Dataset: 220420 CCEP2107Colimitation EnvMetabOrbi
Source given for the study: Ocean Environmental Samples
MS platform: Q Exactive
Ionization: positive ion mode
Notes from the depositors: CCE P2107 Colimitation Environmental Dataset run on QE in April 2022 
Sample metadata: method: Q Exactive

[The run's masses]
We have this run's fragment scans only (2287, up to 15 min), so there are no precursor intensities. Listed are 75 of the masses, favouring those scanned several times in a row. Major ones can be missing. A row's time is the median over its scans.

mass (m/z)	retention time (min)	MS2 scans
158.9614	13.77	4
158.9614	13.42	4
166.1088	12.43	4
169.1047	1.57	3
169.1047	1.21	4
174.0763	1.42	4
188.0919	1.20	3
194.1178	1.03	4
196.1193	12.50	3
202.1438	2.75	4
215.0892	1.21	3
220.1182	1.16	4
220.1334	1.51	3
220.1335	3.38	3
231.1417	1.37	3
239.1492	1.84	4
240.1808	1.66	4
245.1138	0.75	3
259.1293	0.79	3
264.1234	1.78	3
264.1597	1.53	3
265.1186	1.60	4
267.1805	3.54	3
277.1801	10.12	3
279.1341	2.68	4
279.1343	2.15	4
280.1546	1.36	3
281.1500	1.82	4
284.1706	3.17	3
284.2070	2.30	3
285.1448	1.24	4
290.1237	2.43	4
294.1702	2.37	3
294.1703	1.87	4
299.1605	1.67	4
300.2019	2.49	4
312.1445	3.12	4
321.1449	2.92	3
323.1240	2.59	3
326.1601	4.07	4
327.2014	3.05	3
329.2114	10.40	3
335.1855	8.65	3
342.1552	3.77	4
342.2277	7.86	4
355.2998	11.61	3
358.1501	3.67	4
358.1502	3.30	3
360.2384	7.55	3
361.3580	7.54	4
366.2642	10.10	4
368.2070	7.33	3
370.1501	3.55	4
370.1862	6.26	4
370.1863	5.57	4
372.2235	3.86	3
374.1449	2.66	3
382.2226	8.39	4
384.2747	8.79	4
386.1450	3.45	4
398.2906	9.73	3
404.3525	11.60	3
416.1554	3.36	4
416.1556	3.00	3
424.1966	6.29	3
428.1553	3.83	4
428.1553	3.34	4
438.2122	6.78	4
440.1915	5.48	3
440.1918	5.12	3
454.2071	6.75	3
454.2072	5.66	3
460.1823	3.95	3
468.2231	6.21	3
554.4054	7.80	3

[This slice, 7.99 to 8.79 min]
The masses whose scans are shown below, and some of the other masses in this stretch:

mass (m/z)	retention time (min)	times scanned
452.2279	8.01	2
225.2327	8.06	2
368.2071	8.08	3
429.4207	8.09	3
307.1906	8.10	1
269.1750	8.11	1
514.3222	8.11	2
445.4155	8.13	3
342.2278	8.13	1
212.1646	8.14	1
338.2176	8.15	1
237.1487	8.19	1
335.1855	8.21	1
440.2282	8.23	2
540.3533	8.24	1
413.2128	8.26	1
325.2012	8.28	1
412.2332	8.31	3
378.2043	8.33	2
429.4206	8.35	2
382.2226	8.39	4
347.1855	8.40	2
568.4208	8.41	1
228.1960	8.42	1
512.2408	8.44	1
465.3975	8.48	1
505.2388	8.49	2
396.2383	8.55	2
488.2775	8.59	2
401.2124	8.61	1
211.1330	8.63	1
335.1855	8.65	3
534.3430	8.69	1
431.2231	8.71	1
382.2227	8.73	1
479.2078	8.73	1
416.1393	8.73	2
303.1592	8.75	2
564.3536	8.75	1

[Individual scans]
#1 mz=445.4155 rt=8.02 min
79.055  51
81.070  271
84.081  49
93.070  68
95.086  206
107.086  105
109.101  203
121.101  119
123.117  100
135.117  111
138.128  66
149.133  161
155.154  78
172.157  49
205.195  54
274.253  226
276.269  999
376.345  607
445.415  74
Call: The ion is C29H53N2O+.
Peak assignments: 79.055 C6H7+; 81.070 C6H9+; 84.081 C5H10N+; 93.070 C7H9+; 95.086 C7H11+; 107.086 C8H11+; 109.101 C8H13+; 121.101 C9H13+; 123.117 C9H15+; 135.117 C10H15+; 138.128 C9H16N+; 149.133 C11H17+; 155.154 C9H19N2+; 205.195 C15H25+; 274.253 C19H32N+; 276.269 C19H34N+; 376.345 C24H44N2O+•; 445.415 C29H53N2O+ (precursor)

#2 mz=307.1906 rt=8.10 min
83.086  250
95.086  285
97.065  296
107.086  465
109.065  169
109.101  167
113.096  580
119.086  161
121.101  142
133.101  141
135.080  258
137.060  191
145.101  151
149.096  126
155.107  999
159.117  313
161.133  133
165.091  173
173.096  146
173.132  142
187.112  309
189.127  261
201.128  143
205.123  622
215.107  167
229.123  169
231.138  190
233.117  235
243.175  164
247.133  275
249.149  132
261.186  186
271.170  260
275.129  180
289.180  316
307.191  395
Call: The ion is C18H27O4+.
Peak assignments: 83.086 C6H11+; 95.086 C7H11+; 97.065 C6H9O+; 107.086 C8H11+; 109.065 C7H9O+; 109.101 C8H13+; 113.096 C7H13O+; 119.086 C9H11+; 121.101 C9H13+; 133.101 C10H13+; 135.080 C9H11O+; 137.060 C8H9O2+; 145.101 C11H13+; 149.096 C10H13O+; 155.107 C9H15O2+; 159.117 C12H15+; 161.133 C12H17+; 165.091 C10H13O2+; 173.096 C12H13O+; 173.132 C13H17+; 187.112 C13H15O+; 189.127 C13H17O+; 201.128 C14H17O+; 205.123 C13H17O2+; 229.123 C15H17O2+; 231.138 C15H19O2+ loss of C3H8O2; 233.117 C14H17O3+ loss of C4H10O; 243.175 C17H23O+ loss of CH2O2 + H2O; 247.133 C15H19O3+ loss of C3H8O; 249.149 C15H21O3+ loss of C3H6O; 261.186 C17H25O2+ loss of CH2O2; 271.170 C18H23O2+ loss of 2 H2O; 289.180 C18H25O3+ loss of H2O; 307.191 C18H27O4+ (precursor)

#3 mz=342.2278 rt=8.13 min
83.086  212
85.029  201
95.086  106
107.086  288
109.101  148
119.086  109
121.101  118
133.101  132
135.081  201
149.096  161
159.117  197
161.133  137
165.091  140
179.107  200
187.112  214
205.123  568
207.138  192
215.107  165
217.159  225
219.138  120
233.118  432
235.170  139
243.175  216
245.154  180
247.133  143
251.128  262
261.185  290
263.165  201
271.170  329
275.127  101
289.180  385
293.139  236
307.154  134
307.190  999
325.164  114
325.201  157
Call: C18H32NO5+; most likely C18H28O5 as [M+NH4]+. No structure assigned.
Peak assignments: 83.086 C6H11+; 85.029 C4H5O2+; 95.086 C7H11+; 107.086 C8H11+; 109.101 C8H13+; 119.086 C9H11+; 121.101 C9H13+; 133.101 C10H13+; 135.081 C9H11O+; 149.096 C10H13O+; 159.117 C12H15+; 161.133 C12H17+; 165.091 C10H13O2+; 179.107 C11H15O2+; 187.112 C13H15O+; 207.138 C13H19O2+; 217.159 C15H21O+; 235.170 C15H23O2+; 243.175 C17H23O+; 245.154 C16H21O2+; 247.133 C15H19O3+; 261.185 C17H25O2+; 263.165 C16H23O3+; 271.170 C18H23O2+; 289.180 C18H25O3+ loss of 2 H2O + NH3; 307.190 C18H27O4+ loss of H2O + NH3; 325.201 C18H29O5+ loss of NH3

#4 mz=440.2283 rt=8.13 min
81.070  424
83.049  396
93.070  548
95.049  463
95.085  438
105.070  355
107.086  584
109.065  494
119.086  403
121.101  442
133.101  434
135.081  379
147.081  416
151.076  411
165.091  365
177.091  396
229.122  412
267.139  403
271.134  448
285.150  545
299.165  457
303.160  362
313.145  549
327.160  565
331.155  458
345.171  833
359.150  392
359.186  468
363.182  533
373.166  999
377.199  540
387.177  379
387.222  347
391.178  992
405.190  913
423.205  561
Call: C22H34NO8+; most likely C22H30O8 as [M+NH4]+. No structure assigned.
Peak assignments: 81.070 C6H9+; 83.049 C5H7O+; 93.070 C7H9+; 95.049 C6H7O+; 95.085 C7H11+; 105.070 C8H9+; 107.086 C8H11+; 109.065 C7H9O+; 119.086 C9H11+; 121.101 C9H13+; 133.101 C10H13+; 135.081 C9H11O+; 147.081 C10H11O+; 151.076 C9H11O2+; 165.091 C10H13O2+; 177.091 C11H13O2+; 229.122 C15H17O2+; 299.165 C19H23O3+; 303.160 C18H23O4+; 313.145 C19H21O4+; 327.160 C20H23O4+; 331.155 C19H23O5+; 359.150 C20H23O6+; 359.186 C21H27O5+; 373.166 C21H25O6+; 405.190 C22H29O7+ loss of H2O + NH3

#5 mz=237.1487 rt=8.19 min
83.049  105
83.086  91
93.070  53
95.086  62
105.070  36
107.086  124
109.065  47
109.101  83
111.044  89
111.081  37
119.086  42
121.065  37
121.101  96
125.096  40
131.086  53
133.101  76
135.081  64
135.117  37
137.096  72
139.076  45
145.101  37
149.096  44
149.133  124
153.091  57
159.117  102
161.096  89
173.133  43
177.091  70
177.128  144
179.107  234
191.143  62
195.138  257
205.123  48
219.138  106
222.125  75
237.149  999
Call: C14H21O3+; most likely C14H20O3 as [M+H]+. No structure assigned.
Peak assignments: 83.049 C5H7O+; 83.086 C6H11+; 93.070 C7H9+; 95.086 C7H11+; 105.070 C8H9+; 107.086 C8H11+; 109.065 C7H9O+; 109.101 C8H13+; 111.044 C6H7O2+; 111.081 C7H11O+; 119.086 C9H11+; 121.065 C8H9O+; 121.101 C9H13+; 125.096 C8H13O+; 131.086 C10H11+; 133.101 C10H13+; 135.081 C9H11O+; 135.117 C10H15+; 137.096 C9H13O+; 139.076 C8H11O2+ loss of C6H10O; 145.101 C11H13+ loss of C3H8O3; 149.096 C10H13O+ loss of C4H8O2; 149.133 C11H17+ loss of C3H4O3; 153.091 C9H13O2+ loss of C5H8O; 159.117 C12H15+ loss of C2H6O3; 161.096 C11H13O+ loss of C3H8O2; 173.133 C13H17+ loss of CH2O2 + H2O; 177.091 C11H13O2+ loss of C3H8O; 177.128 C12H17O+ loss of C2H4O2; 179.107 C11H15O2+ loss of C3H6O; 191.143 C13H19O+ loss of CH2O2; 195.138 C12H19O2+ loss of C2H2O; 205.123 C13H17O2+ loss of CH4O; 219.138 C14H19O2+ loss of H2O; 222.125 C13H18O3+•; 237.149 C14H21O3+ (precursor)

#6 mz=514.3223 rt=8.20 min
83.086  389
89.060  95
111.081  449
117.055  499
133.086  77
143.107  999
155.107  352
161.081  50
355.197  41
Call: C23H48NO11+; most likely C23H44O11 as [M+NH4]+. No structure assigned.
Peak assignments: 83.086 C6H11+; 89.060 C4H9O2+; 111.081 C7H11O+; 117.055 C5H9O3+; 133.086 C6H13O3+; 143.107 C8H15O2+; 155.107 C9H15O2+; 161.081 C7H13O4+; 355.197 C15H31O9+

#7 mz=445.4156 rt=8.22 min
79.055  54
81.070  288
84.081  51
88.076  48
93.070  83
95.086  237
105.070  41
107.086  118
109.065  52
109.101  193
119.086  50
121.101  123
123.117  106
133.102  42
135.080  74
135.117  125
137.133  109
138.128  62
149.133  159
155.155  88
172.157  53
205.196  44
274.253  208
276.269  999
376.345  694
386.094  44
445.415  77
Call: The ion is C29H53N2O+.
Peak assignments: 79.055 C6H7+; 81.070 C6H9+; 84.081 C5H10N+; 88.076 C4H10NO+; 93.070 C7H9+; 95.086 C7H11+; 105.070 C8H9+; 107.086 C8H11+; 109.065 C7H9O+; 109.101 C8H13+; 119.086 C9H11+; 121.101 C9H13+; 123.117 C9H15+; 133.102 C10H13+; 135.080 C9H11O+; 135.117 C10H15+; 137.133 C10H17+; 138.128 C9H16N+; 149.133 C11H17+; 155.155 C9H19N2+; 205.196 C15H25+; 274.253 C19H32N+; 276.269 C19H34N+; 376.345 C24H44N2O+•; 445.415 C29H53N2O+ (precursor)

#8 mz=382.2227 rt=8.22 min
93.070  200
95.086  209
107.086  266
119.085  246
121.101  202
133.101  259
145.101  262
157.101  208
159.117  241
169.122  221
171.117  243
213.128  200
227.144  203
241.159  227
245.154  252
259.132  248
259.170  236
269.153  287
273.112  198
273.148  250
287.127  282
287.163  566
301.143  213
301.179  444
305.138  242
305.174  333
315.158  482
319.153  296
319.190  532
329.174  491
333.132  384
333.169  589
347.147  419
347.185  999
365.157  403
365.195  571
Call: C20H32NO6+; most likely C20H28O6 as [M+NH4]+. No structure assigned.
Peak assignments: 93.070 C7H9+; 95.086 C7H11+; 107.086 C8H11+; 119.085 C9H11+; 121.101 C9H13+; 133.101 C10H13+; 145.101 C11H13+; 157.101 C12H13+; 159.117 C12H15+; 169.122 C10H17O2+; 171.117 C13H15+; 241.159 C17H21O+; 245.154 C16H21O2+; 259.170 C17H23O2+; 287.127 C17H19O4+; 301.143 C18H21O4+; 305.138 C17H21O5+; 305.174 C18H25O4+ loss of C2H7NO2; 347.185 C20H27O5+ loss of H2O + NH3; 365.195 C20H29O6+ loss of NH3

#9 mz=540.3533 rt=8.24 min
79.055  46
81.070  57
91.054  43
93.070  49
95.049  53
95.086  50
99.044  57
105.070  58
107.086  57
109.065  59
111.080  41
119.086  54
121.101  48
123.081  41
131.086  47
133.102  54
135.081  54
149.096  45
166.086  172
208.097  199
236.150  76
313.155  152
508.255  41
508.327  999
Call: Ion formula probably C29H50NO8+.
Peak assignments: 79.055 C6H7+; 81.070 C6H9+; 91.054 C7H7+; 93.070 C7H9+; 95.049 C6H7O+; 95.086 C7H11+; 99.044 C5H7O2+; 105.070 C8H9+; 107.086 C8H11+; 109.065 C7H9O+; 111.080 C7H11O+; 119.086 C9H11+; 121.101 C9H13+; 123.081 C8H11O+; 131.086 C10H11+; 133.102 C10H13+; 135.081 C9H11O+; 149.096 C10H13O+; 166.086 C9H12NO2+; 208.097 C11H14NO3+; 236.150 C10H22NO5+; 508.327 C28H46NO7+ loss of CH4O
Chance of each structure for C29H46O8 [M+NH4]+: CCC(O)C(C)C1OC1CC(C)C=CC=C(C)C1OC(=O)CC(O)CCC(OC(C)=O)C(O)C=CC1C (6%); CCC(O)C(C)C1OC1CC(C)C=CC=C(C)C1OC(=O)CC(O)CCC(O)C(OC(C)=O)C=CC1C (4%); CC(=O)OC1C=CC(C)C(C(C)=CC=CC(C)CC2OC2C(C)C(C)O)OC(=O)CC(O)CCC1(C)O (4%); CCC(O)C(C)C1OC1CC(C)C=CC=C(C)C1CC=CC(OC(C)=O)C(C)(O)CCC(O)CC(=O)O1 (3%); something else (83%)

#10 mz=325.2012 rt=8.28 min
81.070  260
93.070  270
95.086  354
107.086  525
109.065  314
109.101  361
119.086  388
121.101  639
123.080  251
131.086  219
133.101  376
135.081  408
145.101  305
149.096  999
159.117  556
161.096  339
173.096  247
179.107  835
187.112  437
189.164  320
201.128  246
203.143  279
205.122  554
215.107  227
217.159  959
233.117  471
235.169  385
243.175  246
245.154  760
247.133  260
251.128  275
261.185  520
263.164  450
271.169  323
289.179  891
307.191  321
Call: The ion is C18H29O5+.
Peak assignments: 81.070 C6H9+; 93.070 C7H9+; 95.086 C7H11+; 107.086 C8H11+; 109.065 C7H9O+; 109.101 C8H13+; 119.086 C9H11+; 121.101 C9H13+; 123.080 C8H11O+; 131.086 C10H11+; 133.101 C10H13+; 135.081 C9H11O+; 145.101 C11H13+; 149.096 C10H13O+; 159.117 C12H15+; 161.096 C11H13O+; 173.096 C12H13O+; 179.107 C11H15O2+; 189.164 C14H21+; 203.143 C14H19O+; 205.122 C13H17O2+; 217.159 C15H21O+; 235.169 C15H23O2+ loss of C3H6O3; 243.175 C17H23O+; 245.154 C16H21O2+; 247.133 C15H19O3+; 251.128 C14H19O4+ loss of C4H10O; 261.185 C17H25O2+ loss of CH2O2 + H2O; 263.164 C16H23O3+ loss of C2H6O2; 271.169 C18H23O2+ loss of 3 H2O; 289.179 C18H25O3+ loss of 2 H2O; 307.191 C18H27O4+ loss of H2O

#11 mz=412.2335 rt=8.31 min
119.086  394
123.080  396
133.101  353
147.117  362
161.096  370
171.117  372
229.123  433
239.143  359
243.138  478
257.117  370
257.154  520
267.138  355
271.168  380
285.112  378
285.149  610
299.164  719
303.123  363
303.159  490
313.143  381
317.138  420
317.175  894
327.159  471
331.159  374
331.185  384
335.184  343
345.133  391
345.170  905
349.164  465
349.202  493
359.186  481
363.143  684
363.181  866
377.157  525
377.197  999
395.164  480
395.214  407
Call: C21H34NO7+; most likely C21H30O7 as [M+NH4]+. No structure assigned.
Peak assignments: 119.086 C9H11+; 123.080 C8H11O+; 133.101 C10H13+; 147.117 C11H15+; 161.096 C11H13O+; 171.117 C13H15+; 267.138 C18H19O2+; 285.149 C18H21O3+; 299.164 C19H23O3+; 303.159 C18H23O4+; 313.143 C19H21O4+; 317.138 C18H21O5+; 317.175 C19H25O4+; 327.159 C20H23O4+; 345.170 C20H25O5+; 349.164 C19H25O6+; 349.202 C20H29O5+ loss of CH5NO2; 359.186 C21H27O5+ loss of 2 H2O + NH3; 363.181 C20H27O6+; 377.197 C21H29O6+ loss of H2O + NH3

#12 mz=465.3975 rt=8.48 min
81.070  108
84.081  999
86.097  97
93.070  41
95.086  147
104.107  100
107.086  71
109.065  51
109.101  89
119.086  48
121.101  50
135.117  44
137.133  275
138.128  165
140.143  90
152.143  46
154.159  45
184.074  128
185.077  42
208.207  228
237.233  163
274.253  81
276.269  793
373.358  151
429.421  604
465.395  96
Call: Neutral losses: HCl to 429.421. Low-mass fragments fit 140.143 C9H18N+, 138.128 C9H16N+, 137.133 C10H17+, 109.101 C8H13+, 109.065 C7H9O+, 107.086 C8H11+, 104.107 C5H14NO+, 95.086 C7H11+, 86.097 C5H12N+, 84.081 C5H10N+, 81.070 C6H9+. No confident formula. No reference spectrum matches.

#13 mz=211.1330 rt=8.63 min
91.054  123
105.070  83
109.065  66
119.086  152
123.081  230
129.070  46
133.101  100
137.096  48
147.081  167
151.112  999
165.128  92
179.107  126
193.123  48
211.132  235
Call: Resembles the [M+H]+ spectrum of Methyl jasmonate (CCC=CCC1C(=O)CCC1CC(=O)OC, m/z 225.1485); the precursor differs by -CH2. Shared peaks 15, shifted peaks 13. That gives C12H18O3 ([M+H]+). Reads as one CH2 fewer (demethylated form or lower homolog). The link is tentative.
Peak assignments: 91.054 C7H7+; 105.070 C8H9+; 109.065 C7H9O+; 119.086 C9H11+ loss of C3H8O3; 123.081 C8H11O+ loss of C4H8O2; 133.101 C10H13+ loss of C2H6O3; 137.096 C9H13O+ loss of C3H6O2; 151.112 C10H15O+ loss of C2H4O2; 165.128 C11H17O+ loss of CH2O2; 179.107 C11H15O2+ loss of CH4O; 193.123 C12H17O2+ loss of H2O; 211.132 C12H19O3+ (precursor)

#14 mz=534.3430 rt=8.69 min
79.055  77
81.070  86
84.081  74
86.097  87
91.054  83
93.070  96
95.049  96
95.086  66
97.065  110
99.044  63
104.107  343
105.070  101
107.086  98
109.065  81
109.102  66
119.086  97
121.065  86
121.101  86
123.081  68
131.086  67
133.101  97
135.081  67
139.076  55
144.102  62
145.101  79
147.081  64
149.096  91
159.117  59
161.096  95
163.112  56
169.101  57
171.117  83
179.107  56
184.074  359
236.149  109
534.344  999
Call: Tentative formulas, best first: C30H48NO7+, score 0.90. Under C30H48NO7+: fragment formulas: 236.149 C10H22NO5+, 179.107 C11H15O2+, 171.117 C13H15+, 169.101 C13H13+, 163.112 C11H15O+, 161.096 C11H13O+, 159.117 C12H15+, 149.096 C10H13O+, 147.081 C10H11O+, 145.101 C11H13+, 144.102 C7H14NO2+, 139.076 C8H11O2+, 135.081 C9H11O+, 133.101 C10H13+, 131.086 C10H11+, 123.081 C8H11O+, 121.101 C9H13+, 121.065 C8H9O+, 119.086 C9H11+, 109.102 C8H13+, 109.065 C7H9O+, 107.086 C8H11+, 105.070 C8H9+, 104.107 C5H14NO+, 99.044 C5H7O2+, 97.065 C6H9O+, 95.086 C7H11+, 95.049 C6H7O+, 93.070 C7H9+, 91.054 C7H7+, 86.097 C5H12N+, 84.081 C5H10N+, 81.070 C6H9+, 79.055 C6H7+. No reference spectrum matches.

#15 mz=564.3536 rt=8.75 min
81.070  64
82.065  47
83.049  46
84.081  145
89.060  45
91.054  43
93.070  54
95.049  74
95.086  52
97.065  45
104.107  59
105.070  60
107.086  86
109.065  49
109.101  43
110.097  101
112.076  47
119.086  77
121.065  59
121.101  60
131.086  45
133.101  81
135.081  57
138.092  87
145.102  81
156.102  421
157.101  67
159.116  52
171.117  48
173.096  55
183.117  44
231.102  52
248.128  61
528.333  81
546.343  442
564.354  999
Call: The ion is C31H50NO8+.
Peak assignments: 81.070 C6H9+; 82.065 C5H8N+; 83.049 C5H7O+; 84.081 C5H10N+; 91.054 C7H7+; 93.070 C7H9+; 95.049 C6H7O+; 95.086 C7H11+; 97.065 C6H9O+; 104.107 C5H14NO+; 105.070 C8H9+; 107.086 C8H11+; 109.065 C7H9O+; 109.101 C8H13+; 110.097 C7H12N+; 112.076 C6H10NO+; 119.086 C9H11+; 121.065 C8H9O+; 121.101 C9H13+; 131.086 C10H11+; 133.101 C10H13+; 135.081 C9H11O+; 138.092 C8H12NO+; 145.102 C11H13+; 156.102 C8H14NO2+; 157.101 C12H13+; 159.116 C12H15+; 171.117 C13H15+; 173.096 C12H13O+; 183.117 C14H15+; 231.102 C14H15O3+; 248.128 C14H18NO3+; 528.333 C31H46NO6+ loss of 2 H2O; 546.343 C31H48NO7+ loss of H2O; 564.354 C31H50NO8+ (precursor)

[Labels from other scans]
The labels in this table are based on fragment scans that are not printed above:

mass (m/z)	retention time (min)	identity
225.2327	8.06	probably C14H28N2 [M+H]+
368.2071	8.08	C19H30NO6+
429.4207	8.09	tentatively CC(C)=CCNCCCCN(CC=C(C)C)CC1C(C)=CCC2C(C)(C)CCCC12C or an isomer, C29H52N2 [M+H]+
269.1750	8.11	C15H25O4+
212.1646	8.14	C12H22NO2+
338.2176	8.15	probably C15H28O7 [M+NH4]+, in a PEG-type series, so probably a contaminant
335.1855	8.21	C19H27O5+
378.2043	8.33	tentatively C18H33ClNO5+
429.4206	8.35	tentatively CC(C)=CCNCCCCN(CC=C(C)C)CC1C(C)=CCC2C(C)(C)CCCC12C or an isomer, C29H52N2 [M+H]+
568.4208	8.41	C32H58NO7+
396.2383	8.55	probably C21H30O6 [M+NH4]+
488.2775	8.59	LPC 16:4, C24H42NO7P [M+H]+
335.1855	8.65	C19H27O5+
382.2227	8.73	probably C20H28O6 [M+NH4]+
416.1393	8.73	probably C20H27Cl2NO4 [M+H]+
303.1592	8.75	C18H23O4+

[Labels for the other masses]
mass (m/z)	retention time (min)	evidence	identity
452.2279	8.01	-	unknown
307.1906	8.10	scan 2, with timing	probably [M+H-H2O]+ of the molecule that gives 342.2278 (C18H28O5)
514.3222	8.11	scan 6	probably C23H44O11 [M+NH4]+, in a PEG-type series, so probably a contaminant
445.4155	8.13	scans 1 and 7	C29H53N2O+
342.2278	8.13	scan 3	probably C18H28O5 [M+NH4]+
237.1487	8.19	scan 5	probably C14H20O3 [M+H]+
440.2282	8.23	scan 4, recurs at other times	probably C22H30O8 [M+NH4]+ (perhaps background, or a peak's tail)
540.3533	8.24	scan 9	tentatively C29H50NO8+
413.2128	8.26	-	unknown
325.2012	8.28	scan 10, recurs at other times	C18H29O5+ (perhaps background, or a peak's tail)
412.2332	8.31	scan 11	probably C21H30O7 [M+NH4]+
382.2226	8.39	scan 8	probably C20H28O6 [M+NH4]+
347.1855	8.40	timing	probably [M+H-H2O]+ of the molecule that gives 382.2226 (C20H28O6)
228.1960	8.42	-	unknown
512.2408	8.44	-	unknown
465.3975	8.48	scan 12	unknown
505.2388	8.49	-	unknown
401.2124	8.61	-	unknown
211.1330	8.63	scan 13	probably C12H18O3 [M+H]+
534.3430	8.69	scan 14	unknown
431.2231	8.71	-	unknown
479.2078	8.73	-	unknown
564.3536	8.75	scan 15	C31H50NO8+

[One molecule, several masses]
- At 8.13 min, 2 masses probably come from one molecule, C18H28O5: 342.2278 [M+NH4]+ and 307.1906 [M+H-H2O]+.
- At 8.39 min, 2 masses probably come from one molecule, C20H28O6: 382.2226 [M+NH4]+ and 347.1855 [M+H-H2O]+.